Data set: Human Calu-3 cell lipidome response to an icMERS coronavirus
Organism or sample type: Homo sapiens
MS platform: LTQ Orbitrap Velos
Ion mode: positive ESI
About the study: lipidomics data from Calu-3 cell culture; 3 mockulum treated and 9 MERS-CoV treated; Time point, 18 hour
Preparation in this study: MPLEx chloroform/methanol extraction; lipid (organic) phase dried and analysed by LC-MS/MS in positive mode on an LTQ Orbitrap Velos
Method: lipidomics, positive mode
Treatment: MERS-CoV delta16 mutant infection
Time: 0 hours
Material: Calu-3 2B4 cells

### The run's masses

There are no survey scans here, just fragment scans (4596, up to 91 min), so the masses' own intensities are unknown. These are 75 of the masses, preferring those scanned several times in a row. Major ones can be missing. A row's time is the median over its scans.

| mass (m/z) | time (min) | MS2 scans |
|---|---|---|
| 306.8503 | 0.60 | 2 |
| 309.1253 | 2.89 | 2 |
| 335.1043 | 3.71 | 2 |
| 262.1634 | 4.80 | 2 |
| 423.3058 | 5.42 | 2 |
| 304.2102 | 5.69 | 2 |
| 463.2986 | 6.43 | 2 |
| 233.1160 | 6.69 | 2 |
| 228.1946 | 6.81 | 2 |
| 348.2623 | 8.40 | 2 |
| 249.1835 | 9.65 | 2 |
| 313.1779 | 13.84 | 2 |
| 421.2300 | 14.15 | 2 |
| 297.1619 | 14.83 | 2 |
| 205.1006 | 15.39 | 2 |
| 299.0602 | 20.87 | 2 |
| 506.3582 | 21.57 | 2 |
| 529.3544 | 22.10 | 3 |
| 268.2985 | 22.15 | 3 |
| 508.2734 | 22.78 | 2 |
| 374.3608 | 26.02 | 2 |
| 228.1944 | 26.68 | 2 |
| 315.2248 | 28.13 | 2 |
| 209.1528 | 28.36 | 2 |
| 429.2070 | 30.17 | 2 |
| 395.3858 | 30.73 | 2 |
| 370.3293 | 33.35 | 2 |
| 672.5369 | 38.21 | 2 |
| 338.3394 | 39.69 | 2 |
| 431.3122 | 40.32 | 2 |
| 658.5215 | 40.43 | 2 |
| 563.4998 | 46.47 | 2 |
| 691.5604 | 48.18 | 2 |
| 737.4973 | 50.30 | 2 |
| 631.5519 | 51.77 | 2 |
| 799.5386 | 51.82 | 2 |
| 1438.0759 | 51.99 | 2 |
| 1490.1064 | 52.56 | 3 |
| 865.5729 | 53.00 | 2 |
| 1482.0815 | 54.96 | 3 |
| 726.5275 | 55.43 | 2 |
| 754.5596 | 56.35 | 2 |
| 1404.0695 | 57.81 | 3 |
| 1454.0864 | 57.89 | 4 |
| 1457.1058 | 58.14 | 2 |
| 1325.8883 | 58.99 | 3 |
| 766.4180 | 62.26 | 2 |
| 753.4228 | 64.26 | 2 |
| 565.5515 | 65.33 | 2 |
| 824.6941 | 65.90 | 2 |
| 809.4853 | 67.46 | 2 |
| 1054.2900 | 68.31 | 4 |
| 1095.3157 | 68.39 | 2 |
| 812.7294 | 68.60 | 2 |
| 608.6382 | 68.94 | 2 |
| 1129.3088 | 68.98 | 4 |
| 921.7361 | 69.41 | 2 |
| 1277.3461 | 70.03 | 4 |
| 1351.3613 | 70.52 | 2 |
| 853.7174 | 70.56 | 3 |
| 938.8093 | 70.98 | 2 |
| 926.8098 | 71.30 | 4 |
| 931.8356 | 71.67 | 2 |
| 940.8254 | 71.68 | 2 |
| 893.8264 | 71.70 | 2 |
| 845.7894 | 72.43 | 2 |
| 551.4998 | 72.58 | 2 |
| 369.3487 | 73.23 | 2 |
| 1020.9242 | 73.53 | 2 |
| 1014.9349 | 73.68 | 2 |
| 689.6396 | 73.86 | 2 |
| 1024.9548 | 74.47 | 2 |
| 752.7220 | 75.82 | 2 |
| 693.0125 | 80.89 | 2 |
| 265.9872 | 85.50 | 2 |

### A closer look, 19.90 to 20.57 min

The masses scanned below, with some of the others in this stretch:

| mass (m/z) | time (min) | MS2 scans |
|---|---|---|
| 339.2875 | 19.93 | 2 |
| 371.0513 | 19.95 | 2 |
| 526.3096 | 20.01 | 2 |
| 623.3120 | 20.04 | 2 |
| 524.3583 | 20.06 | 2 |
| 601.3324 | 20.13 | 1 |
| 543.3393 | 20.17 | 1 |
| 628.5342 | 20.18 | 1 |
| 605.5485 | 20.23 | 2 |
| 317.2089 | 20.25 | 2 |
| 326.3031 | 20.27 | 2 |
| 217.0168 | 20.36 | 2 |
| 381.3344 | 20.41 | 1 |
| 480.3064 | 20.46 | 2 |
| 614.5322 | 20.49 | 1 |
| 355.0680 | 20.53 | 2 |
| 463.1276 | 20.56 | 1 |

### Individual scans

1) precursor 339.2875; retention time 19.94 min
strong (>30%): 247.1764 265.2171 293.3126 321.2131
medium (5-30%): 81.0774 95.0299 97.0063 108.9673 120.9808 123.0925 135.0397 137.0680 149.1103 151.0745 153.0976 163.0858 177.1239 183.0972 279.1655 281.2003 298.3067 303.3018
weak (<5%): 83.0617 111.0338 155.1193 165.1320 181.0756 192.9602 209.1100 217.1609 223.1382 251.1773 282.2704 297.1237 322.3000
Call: The ion is C21H39O3+. This scan alone may not settle the call. Much of the strong signal is not assigned to this ion.

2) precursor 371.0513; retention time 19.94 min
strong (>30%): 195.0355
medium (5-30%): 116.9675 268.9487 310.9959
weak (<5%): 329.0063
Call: Likely metal adduct ion. Estimated probability 0.78.

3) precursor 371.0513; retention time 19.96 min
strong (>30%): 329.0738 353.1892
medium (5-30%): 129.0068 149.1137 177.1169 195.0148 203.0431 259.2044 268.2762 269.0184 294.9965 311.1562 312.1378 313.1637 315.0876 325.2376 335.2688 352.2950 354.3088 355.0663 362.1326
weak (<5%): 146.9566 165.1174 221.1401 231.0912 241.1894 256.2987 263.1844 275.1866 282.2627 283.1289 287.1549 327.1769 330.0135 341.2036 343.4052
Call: Likely metal adduct ion. This scan alone may not settle the call. Estimated probability 0.76.

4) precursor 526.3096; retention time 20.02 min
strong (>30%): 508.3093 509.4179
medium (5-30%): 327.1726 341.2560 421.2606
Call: Tentative composition C24H49NO9P+. This scan alone may not settle the call. Much of the strong signal is not assigned to this ion.

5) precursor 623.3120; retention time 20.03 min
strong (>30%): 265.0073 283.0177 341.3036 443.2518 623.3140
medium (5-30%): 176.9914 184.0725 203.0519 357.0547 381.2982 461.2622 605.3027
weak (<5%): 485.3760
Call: Probably LPI 18:0, C27H53O12P, as [M+Na]+. Estimated probability 0.74.

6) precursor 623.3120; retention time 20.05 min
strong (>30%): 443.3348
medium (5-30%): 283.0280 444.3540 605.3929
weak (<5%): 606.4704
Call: A weak lead: LPI 18:0, C27H53O12P, [M+Na]+. This scan alone may not settle the call. Estimated probability 0.69.

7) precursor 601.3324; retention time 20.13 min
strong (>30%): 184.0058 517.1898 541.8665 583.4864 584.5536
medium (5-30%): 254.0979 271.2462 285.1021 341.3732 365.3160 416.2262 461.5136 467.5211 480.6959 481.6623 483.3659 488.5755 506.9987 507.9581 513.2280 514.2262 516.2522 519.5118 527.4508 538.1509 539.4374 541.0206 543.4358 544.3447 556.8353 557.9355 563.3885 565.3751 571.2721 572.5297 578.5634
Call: Tentative composition C27H54O12P+. This scan alone may not settle the call. Much of the strong signal is not assigned to this ion.

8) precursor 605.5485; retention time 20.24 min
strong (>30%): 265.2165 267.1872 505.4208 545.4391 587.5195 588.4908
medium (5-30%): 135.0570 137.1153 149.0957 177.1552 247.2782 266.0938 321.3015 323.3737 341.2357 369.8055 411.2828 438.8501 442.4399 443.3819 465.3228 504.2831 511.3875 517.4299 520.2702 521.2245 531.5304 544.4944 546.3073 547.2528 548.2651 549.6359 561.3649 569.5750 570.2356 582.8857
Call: The ion is C39H73O4+. This scan alone may not settle the call.

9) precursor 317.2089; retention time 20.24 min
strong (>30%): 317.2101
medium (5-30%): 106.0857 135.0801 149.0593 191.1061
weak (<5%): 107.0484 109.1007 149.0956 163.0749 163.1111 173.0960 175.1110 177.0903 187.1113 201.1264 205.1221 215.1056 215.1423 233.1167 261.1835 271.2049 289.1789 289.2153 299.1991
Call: The ion is C20H29O3+. Estimated probability 0.99.

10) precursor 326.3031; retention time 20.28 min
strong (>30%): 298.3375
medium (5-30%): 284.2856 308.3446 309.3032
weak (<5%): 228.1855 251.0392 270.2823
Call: The ion is C20H40NO2+. This scan alone may not settle the call. Much of the strong signal is not assigned to this ion.

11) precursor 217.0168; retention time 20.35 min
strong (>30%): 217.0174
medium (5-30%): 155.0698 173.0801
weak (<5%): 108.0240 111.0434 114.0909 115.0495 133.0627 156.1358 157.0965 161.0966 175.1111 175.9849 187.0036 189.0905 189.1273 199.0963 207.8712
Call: No confident match or formula.

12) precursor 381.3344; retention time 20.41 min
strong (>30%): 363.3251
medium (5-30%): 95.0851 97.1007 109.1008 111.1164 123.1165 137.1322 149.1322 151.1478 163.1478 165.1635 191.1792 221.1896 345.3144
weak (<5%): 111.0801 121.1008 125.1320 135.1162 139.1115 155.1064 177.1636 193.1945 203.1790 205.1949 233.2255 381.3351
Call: Fragments: 363.3251 C24H43O2+, 109.1008 C8H13+. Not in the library, but it fragments like FA 22:1 offset by +42.0106 = +C2H2O. 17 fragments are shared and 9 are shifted. So [M+H]+ of C24H44O3. The formula is firmer than the structure.

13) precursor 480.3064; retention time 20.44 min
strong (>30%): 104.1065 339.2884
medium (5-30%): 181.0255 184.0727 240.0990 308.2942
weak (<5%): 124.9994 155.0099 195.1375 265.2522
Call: The ion is C23H47NO7P+. Estimated probability 1.00. Class: Glycerophospholipids.

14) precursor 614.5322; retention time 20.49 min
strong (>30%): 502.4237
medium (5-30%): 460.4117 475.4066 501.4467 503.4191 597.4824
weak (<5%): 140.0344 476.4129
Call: Likely inorganic or metal-containing ion. This scan alone may not settle the call. Estimated probability 0.78.

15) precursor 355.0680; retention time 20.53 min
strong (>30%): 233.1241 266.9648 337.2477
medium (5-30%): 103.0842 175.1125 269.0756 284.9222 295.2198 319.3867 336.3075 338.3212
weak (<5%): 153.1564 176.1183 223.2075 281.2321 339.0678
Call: Likely siloxane background ion. This scan alone may not settle the call. Estimated probability 0.93.

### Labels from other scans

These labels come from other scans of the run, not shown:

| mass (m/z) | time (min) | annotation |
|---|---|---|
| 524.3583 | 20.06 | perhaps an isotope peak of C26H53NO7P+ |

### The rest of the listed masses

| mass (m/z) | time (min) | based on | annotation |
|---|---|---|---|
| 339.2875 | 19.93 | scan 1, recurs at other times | probably C21H39O3+ (the spectrum may be mixed) (perhaps background, or a peak's tail) |
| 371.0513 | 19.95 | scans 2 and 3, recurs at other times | probably a metal adduct ion (perhaps background, or a peak's tail) |
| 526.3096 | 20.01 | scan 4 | tentatively C24H49NO9P+ (the spectrum may be mixed) |
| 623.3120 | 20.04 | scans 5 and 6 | likely LPI 18:0, C27H53O12P [M+Na]+ |
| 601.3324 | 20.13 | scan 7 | tentatively C27H54O12P+ (the spectrum may be mixed) |
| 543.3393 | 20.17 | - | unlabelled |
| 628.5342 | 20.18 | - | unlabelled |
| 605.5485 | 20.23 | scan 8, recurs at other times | probably C39H73O4+ (perhaps background, or a peak's tail) |
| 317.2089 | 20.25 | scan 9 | C20H29O3+ |
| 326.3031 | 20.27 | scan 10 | probably C20H40NO2+ (the spectrum may be mixed) |
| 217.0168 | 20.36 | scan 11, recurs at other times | unlabelled (perhaps background, or a peak's tail) |
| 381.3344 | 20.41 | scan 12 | probably C24H44O3 [M+H]+ |
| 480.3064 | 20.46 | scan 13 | C23H47NO7P+ |
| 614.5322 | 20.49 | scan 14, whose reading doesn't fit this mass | unlabelled |
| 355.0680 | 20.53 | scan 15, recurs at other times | probably a siloxane background ion (perhaps background, or a peak's tail) |
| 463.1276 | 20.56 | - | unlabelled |